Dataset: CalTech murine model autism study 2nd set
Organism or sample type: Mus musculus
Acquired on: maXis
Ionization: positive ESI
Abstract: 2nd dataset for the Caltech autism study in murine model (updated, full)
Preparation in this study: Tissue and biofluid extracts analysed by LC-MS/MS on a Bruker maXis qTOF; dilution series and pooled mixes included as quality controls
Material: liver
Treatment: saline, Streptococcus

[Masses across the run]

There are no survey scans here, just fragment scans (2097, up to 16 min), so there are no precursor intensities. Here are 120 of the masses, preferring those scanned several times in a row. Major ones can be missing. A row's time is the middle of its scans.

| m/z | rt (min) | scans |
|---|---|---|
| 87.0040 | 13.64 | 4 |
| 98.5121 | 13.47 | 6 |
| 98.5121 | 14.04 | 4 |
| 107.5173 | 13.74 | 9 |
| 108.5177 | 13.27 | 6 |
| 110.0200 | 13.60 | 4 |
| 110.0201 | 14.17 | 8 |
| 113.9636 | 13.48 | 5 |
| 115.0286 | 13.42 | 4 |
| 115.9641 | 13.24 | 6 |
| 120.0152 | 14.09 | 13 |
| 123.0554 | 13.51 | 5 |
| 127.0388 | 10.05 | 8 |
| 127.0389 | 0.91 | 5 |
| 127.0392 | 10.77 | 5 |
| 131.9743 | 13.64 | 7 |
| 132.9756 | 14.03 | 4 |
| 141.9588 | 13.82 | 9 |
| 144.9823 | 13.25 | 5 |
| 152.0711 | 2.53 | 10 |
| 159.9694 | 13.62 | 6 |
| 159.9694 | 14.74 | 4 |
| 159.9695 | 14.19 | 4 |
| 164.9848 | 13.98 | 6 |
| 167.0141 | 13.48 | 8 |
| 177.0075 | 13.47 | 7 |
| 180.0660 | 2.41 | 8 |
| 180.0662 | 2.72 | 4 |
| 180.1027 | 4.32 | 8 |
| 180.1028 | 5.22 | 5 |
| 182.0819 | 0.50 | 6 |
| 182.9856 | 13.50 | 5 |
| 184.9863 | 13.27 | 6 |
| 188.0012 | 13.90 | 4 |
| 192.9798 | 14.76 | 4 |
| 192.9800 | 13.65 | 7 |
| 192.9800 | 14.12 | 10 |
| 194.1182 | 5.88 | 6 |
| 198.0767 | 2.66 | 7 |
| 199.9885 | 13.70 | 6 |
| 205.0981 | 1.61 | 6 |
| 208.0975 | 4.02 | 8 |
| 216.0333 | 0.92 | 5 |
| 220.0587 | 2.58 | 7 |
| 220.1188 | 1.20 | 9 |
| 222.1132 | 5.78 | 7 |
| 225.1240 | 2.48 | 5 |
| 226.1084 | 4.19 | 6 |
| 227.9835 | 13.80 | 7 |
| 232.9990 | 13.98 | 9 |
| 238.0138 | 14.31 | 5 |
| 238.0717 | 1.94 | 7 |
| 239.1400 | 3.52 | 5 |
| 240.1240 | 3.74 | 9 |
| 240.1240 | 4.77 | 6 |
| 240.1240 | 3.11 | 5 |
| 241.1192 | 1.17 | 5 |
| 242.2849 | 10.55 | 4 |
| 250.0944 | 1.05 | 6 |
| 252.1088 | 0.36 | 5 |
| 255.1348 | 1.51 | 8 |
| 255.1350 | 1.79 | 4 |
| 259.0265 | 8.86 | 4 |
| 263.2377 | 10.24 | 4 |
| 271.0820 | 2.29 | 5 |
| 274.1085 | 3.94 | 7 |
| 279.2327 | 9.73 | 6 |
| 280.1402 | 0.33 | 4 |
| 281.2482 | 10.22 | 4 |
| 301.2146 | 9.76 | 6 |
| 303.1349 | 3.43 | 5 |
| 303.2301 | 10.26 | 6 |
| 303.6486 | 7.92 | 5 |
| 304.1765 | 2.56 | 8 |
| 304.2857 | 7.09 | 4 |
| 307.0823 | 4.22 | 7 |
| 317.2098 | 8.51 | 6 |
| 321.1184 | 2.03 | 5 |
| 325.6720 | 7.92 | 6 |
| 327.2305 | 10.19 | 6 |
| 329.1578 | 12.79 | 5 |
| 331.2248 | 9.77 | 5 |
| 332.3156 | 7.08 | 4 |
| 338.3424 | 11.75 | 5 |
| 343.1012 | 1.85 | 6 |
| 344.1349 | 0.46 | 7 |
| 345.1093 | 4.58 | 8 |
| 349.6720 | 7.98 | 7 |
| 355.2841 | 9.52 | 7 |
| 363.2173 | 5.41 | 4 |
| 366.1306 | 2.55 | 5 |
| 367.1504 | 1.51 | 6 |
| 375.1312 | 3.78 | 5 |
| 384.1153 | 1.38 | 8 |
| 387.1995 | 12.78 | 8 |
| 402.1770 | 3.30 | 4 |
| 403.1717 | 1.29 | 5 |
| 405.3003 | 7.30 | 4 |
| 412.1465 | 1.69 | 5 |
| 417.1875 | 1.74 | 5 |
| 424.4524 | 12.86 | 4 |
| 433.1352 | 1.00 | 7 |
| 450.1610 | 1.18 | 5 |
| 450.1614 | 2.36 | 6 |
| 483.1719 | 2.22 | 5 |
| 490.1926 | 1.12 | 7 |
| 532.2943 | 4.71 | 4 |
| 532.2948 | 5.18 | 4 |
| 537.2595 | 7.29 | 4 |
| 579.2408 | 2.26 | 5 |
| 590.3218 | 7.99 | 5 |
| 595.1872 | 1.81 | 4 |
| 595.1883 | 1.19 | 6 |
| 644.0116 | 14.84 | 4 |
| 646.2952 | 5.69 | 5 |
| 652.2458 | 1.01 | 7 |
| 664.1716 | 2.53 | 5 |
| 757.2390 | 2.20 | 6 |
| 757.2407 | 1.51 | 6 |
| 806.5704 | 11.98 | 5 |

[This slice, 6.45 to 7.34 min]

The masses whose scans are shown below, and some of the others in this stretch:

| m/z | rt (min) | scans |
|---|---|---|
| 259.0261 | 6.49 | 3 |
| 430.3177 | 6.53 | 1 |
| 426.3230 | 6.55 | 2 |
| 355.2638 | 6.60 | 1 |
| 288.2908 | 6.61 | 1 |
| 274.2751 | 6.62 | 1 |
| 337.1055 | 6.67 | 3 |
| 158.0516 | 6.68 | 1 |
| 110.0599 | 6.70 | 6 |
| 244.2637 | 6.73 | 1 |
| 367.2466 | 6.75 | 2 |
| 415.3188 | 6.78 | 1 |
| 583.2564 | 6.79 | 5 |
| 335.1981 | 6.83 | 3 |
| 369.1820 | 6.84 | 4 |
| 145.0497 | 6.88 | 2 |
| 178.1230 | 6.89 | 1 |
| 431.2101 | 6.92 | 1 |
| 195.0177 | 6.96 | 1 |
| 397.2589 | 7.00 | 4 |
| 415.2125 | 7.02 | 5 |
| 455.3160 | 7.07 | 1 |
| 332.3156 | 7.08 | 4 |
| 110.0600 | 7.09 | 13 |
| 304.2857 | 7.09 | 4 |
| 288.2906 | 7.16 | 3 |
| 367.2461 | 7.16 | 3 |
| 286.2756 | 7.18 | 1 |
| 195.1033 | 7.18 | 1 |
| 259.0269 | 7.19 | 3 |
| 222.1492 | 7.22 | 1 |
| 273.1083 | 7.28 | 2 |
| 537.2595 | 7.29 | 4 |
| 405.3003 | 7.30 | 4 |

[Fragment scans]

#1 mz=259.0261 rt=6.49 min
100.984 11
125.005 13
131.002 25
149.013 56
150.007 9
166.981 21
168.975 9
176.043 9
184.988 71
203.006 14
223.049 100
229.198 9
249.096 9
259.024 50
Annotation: Neutral losses: HCl to 223.049.

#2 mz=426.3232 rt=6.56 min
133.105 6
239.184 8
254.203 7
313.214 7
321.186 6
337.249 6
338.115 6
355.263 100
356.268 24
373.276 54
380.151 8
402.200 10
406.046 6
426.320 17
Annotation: C24H44NO5+; most likely C24H40O5 as [M+NH4]+. No structure assigned. Confidence 0.89. Class: Steroids and steroid derivatives.
Fragment ions: 426.320: C24H44NO5+ precursor | 373.276: C24H37O3+ (2 H2O + NH3 lost) | 355.263: C24H35O2+

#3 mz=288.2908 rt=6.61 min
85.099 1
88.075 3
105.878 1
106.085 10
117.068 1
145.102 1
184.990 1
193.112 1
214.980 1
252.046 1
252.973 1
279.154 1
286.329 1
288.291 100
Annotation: Ion formula C17H38NO2+; adduct and structure open. Confidence 0.93.
Chance of each structure for C17H34O2 [M+NH4]+: Methyl hexadecanoate, CCCCCCCCCCCCCCCC(=O)OC: 0.25 | FA 17:0, CCCCCCCCCCCCCCCCC(=O)O: 0.14 | not listed: 0.61
Fragment ions: 288.291: C17H38NO2+ precursor | 106.085: C4H12NO2+ (C13H26 lost) | 88.075: C4H10NO+

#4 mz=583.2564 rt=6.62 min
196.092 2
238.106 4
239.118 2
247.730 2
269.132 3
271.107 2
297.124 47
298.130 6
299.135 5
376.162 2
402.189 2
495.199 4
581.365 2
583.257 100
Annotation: C33H35N4O6+; most likely C33H34N4O6 as [M+H]+. No structure assigned. Confidence 0.79.
Chance of each structure for C33H34N4O6 [M+H]+: C=CC1=C(C)C(=O)NC1=Cc1[nH]c(Cc2[nH]c3c(c2CCC(=O)O)C(C)C2=C(C=C)C(=O)NC2=C3)c(CCC(=O)O)c1C: 0.10 | COc1cn2c(c(Cc3c4n(cc(OC)c3=O)-c3c(ccnc3CC(C)C)C4O)c1=O)C(=O)c1ccnc(CC(C)C)c1-2 (in silico): 0.05 | C=Cc1c(C=C2NC(=O)C(CCC(=O)O)=C2C)[nH]c(C=c2[nH]c(=CC3=NC(=O)C(CCC(=O)O)=C3C)c(C)c2C=C)c1C: 0.04 | not listed: 0.81
Fragment ions: 583.257: C33H35N4O6+ precursor | 299.135: C12H19N4O5+ | 298.130: C14H20NO6+ | 297.124: C17H17N2O3+ | 271.107: C15H15N2O3+ | 269.132: C21H17+ | 239.118: C15H15N2O+ | 196.092: C5H14N3O5+

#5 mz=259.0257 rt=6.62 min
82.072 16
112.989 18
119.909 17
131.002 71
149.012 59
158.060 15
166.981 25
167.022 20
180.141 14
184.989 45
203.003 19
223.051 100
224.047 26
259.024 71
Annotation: Reads as metal adduct ion. Confidence 0.63.

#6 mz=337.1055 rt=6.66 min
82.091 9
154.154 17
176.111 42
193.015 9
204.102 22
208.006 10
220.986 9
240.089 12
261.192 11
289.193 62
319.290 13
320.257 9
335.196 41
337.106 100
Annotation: Tentative composition C18H18NaO5+. The call may need more than this one scan. Some main peaks are unassigned, so the spectrum may be mixed.

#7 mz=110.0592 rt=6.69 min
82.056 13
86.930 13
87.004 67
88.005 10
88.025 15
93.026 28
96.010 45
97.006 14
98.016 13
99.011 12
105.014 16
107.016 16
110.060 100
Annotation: Tentative composition C6H8NO+. A better scan would help confirm this. Some main peaks are unassigned, so the spectrum may be mixed.

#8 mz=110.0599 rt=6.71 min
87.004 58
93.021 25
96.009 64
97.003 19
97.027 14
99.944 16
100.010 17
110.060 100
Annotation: Tentative composition C6H8NO+. A better scan would help confirm this. Some main peaks are unassigned, so the spectrum may be mixed.

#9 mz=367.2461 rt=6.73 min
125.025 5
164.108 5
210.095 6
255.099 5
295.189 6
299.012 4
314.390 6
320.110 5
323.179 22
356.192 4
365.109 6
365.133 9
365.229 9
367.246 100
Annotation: Low-mass fragments fit 125.025 C6H5O3+.

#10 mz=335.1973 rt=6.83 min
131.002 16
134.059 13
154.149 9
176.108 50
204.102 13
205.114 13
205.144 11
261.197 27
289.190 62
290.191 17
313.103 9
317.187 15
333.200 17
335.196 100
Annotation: C18H27N2O4+; most likely C18H26N2O4 as [M+H]+. No structure assigned. Confidence 0.90.
Fragment ions: 335.196: C18H27N2O4+ precursor | 317.187: C18H25N2O3+ (H2O lost) | 289.190: C17H25N2O2+ (CH2O2 lost) | 261.197: C16H25N2O+ (C2H2O3 lost) | 205.144: C10H21O4+ (C8H6N2 lost) | 204.102: C12H14NO2+ (C6H13NO2 lost) | 176.108: C11H14NO+ (C7H13NO3 lost)

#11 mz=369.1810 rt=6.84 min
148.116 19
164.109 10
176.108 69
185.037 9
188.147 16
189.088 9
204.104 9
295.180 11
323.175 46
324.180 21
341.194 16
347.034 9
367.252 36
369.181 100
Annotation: C21H25N2O4+; most likely C21H24N2O4 as [M+H]+. No structure assigned.

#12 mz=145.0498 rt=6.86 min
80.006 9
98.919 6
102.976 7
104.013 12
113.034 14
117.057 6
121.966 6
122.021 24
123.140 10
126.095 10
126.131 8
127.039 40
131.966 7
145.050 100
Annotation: Ion formula C6H9O4+; adduct and structure open.

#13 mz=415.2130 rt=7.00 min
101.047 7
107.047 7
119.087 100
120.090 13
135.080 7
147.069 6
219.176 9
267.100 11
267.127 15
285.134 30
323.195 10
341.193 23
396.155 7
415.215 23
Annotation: C24H31O6+; most likely C24H30O6 as [M+H]+. No structure assigned. Confidence 0.79.
Fragment ions: 415.215: C24H31O6+ precursor | 285.134: C14H21O6+ (C10H10 lost) | 267.100: C17H15O3+ (C7H16O3 lost) | 219.176: C15H23O+ (C9H8O5 lost) | 135.080: C9H11O+ | 119.087: C9H11+

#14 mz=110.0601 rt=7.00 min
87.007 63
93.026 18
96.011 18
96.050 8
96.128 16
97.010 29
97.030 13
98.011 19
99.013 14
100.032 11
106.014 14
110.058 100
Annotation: Unassigned.

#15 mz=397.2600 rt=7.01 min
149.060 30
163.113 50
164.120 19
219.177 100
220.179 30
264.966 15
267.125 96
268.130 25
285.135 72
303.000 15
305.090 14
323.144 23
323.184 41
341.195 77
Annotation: C22H37O6+; most likely C22H36O6 as [M+H]+. No structure assigned.

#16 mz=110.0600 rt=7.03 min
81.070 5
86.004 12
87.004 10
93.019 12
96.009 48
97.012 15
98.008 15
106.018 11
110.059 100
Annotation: No confident match or formula.

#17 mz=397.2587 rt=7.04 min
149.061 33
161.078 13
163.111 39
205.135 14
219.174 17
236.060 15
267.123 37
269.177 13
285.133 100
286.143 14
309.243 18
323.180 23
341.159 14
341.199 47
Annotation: C22H37O6+; most likely C22H36O6 as [M+H]+. No structure assigned. A better scan would help confirm this. Confidence 0.70.
Chance of each structure for C22H36O6 [M+H]+: CC(C)(C)c1cc(CCC(=O)OCC(CO)(CO)CO)cc(C(C)(C)C)c1O: 0.24 | not listed: 0.76
Fragment ions: 341.199: C18H29O6+ (C4H8 lost) | 309.243: C19H33O3+ (C3H4O3 lost) | 286.143: C14H22O6+• | 285.133: C14H21O6+ (C8H16 lost) | 269.177: C15H25O4+ (C7H12O2 lost) | 267.123: C14H19O5+ (C8H18O lost) | 219.174: C15H23O+ (C7H14O5 lost) | 163.111: C11H15O+ | 149.061: C9H9O2+

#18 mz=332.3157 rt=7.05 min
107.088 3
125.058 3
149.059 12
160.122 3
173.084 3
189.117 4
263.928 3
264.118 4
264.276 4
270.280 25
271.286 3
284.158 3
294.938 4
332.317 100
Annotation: Tentative composition C19H42NO3+. A better scan would help confirm this.

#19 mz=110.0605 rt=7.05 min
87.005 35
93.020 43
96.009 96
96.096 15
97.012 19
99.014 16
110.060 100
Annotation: Tentative composition C6H8NO+. Some main peaks are unassigned, so the spectrum may be mixed.

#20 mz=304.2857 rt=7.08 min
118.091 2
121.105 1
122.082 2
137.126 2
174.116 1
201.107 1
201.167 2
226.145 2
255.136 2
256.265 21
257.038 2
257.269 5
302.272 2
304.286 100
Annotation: Tentative composition C17H38NO3+. Confidence 0.83.
Fragment ions: 304.286: C17H38NO3+ precursor | 256.265: C16H34NO+ (CH4O2 lost) | 122.082: C4H12NO3+ (C13H26 lost)

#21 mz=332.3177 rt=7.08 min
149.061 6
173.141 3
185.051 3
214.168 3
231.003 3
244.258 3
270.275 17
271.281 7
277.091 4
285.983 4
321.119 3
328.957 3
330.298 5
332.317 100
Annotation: Tentative composition C19H42NO3+. A better scan would help confirm this.

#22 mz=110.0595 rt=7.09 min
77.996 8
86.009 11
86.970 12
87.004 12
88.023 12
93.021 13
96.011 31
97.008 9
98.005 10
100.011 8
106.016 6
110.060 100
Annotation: Tentative composition C6H8NO+. A better scan would help confirm this.

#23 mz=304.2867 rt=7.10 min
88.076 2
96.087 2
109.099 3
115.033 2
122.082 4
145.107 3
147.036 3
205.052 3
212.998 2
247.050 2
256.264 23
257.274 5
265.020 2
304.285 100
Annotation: Tentative composition C17H38NO3+. A better scan would help confirm this. Confidence 0.79.
Fragment ions: 304.285: C17H38NO3+ precursor | 256.264: C16H34NO+ (CH4O2 lost) | 122.082: C4H12NO3+ (C13H26 lost) | 88.076: C4H10NO+

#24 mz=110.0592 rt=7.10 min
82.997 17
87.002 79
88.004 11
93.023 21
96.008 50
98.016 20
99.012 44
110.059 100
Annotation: Tentative composition C6H8NO+. Some main peaks are unassigned, so the spectrum may be mixed.

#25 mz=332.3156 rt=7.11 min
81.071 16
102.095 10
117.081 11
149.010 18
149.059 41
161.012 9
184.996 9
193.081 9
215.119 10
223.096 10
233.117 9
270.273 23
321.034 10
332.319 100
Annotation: Tentative composition C19H42NO3+. A better scan would help confirm this.

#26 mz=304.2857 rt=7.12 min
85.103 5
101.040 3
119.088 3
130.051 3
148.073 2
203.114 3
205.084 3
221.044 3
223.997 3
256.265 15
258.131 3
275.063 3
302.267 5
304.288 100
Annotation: Tentative composition C17H38NO3+.

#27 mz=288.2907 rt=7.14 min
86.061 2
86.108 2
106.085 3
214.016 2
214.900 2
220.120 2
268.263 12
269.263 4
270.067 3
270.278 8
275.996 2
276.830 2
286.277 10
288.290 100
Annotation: Tentative composition C17H38NO2+.

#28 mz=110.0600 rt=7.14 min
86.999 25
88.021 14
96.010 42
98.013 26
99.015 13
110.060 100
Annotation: Tentative composition C6H8NO+. Some main peaks are unassigned, so the spectrum may be mixed.

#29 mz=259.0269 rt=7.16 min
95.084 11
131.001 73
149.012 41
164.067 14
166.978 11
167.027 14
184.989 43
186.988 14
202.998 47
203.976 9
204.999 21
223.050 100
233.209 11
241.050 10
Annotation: Reads as metal adduct ion. Confidence 0.63.

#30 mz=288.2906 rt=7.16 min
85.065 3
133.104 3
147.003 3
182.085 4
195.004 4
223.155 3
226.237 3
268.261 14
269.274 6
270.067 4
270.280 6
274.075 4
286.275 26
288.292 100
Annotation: Tentative composition C17H38NO2+.

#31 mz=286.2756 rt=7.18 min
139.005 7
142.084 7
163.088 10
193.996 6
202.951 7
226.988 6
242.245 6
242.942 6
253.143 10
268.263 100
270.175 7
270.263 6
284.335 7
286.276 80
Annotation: C17H36NO2+; most likely C17H35NO2 as [M+H]+. No structure assigned. Confidence 0.82.
Fragment ions: 286.276: C17H36NO2+ precursor | 268.263: C17H34NO+ (H2O lost)

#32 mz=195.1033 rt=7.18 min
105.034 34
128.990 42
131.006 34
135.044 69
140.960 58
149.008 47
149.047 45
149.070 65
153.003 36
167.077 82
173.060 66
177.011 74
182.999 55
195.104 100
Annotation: Tentative composition C11H15O3+. A better scan would help confirm this.

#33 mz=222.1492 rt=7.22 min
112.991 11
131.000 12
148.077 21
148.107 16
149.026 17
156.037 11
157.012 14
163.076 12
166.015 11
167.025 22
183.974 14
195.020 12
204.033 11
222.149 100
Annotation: Tentative composition C13H20NO2+. Some main peaks are unassigned, so the spectrum may be mixed.

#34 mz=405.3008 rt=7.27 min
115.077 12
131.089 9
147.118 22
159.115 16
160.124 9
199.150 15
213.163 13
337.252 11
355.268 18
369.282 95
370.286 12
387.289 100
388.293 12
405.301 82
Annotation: C25H41O4+; most likely C25H40O4 as [M+H]+. No structure assigned. Confidence 0.93. Class: Steroids and steroid derivatives.
Fragment ions: 405.301: C25H41O4+ precursor | 387.289: C25H39O3+ (H2O lost) | 369.282: C25H37O2+ (2 H2O lost) | 337.252: C24H33O+ | 213.163: C16H21+ (C9H20O4 lost) | 199.150: C15H19+ | 147.118: C11H15+ | 115.077: C6H11O2+

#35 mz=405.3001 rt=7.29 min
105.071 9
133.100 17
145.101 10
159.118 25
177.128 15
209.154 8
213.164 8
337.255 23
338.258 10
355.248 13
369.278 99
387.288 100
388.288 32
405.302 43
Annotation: C25H41O4+; most likely C25H40O4 as [M+H]+. No structure assigned. Confidence 0.91. Class: Steroids and steroid derivatives.
Fragment ions: 405.302: C25H41O4+ precursor | 387.288: C25H39O3+ (H2O lost) | 369.278: C25H37O2+ (2 H2O lost) | 337.255: C24H33O+ | 213.164: C16H21+ (C9H20O4 lost) | 209.154: C13H21O2+ (C12H20O2 lost) | 177.128: C12H17O+ | 159.118: C12H15+ | 145.101: C11H13+ | 105.071: C8H9+

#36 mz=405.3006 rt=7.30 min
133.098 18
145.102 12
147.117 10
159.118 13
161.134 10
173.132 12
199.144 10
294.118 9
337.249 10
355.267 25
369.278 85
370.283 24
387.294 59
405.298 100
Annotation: Ion formula C25H41O4+; adduct and structure open. Confidence 1.00. Class: Steroids and steroid derivatives.
Chance of each structure for C25H40O4 [M+H]+: COC(=O)CCC(C)C1CCC2C3CCC4CC(=O)CCC4(C)C3CC(O)C12C: 0.15 | COC(=O)CCC(C)C1CCC2C3CCC4CC(O)CCC4(C)C3C3OC3C12C: 0.06 | COC(=O)CCC(C)C1CCC2C3C(=O)CC4CC(O)CCC4(C)C3CCC12C: 0.06 | 7b-Hydroxy-3-oxo-5b-cholan-24-oate, COC(=O)CCC(C)C1CCC2C3C(O)CC4CC(=O)CCC4(C)C3CCC12C: 0.05 | not listed: 0.68
Fragment ions: 405.298: C25H41O4+ precursor | 369.278: C25H37O2+ (2 H2O lost) | 355.267: C24H35O2+ | 173.132: C13H17+ | 159.118: C12H15+ | 147.117: C11H15+ | 145.102: C11H13+

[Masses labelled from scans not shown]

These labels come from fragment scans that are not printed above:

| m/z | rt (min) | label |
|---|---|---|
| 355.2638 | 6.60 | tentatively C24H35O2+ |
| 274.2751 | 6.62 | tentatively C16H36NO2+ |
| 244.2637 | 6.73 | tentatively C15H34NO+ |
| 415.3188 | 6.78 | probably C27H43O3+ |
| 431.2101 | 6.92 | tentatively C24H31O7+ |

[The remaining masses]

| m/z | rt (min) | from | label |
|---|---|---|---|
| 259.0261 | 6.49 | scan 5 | probably a metal adduct ion |
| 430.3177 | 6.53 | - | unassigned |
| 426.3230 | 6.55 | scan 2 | probably C24H40O5 [M+NH4]+ |
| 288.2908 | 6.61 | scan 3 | C17H38NO2+ |
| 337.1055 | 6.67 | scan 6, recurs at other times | tentatively C18H18NaO5+ (the spectrum may be mixed) (perhaps background, or a peak's tail) |
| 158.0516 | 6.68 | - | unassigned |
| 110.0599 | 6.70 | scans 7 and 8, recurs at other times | tentatively C6H8NO+ (the spectrum may be mixed) (perhaps background, or a peak's tail) |
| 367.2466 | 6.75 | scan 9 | unassigned |
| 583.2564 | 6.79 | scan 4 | probably C33H34N4O6 [M+H]+ |
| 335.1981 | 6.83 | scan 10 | probably C18H26N2O4 [M+H]+ |
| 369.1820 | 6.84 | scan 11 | probably C21H24N2O4 [M+H]+ |
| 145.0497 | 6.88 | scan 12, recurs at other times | probably C6H9O4+ (perhaps background, or a peak's tail) |
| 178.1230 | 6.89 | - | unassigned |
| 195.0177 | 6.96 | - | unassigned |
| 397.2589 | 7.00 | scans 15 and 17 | probably C22H36O6 [M+H]+ |
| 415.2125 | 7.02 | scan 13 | probably C24H30O6 [M+H]+ |
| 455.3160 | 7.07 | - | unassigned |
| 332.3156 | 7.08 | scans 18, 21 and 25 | tentatively C19H42NO3+ |
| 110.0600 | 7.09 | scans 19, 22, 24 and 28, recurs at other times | tentatively C6H8NO+ (the spectrum may be mixed) (perhaps background, or a peak's tail) |
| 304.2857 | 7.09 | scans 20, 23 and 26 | tentatively C17H38NO3+ |
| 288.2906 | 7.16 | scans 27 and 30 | tentatively C17H38NO2+ |
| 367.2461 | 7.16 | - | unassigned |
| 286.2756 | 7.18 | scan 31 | probably C17H35NO2 [M+H]+ |
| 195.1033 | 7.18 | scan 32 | tentatively C11H15O3+ |
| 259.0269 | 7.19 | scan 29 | probably a metal adduct ion |
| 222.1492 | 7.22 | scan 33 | tentatively C13H20NO2+ (the spectrum may be mixed) |
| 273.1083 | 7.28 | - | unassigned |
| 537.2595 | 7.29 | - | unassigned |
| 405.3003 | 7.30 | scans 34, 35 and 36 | probably C25H40O4 [M+H]+ |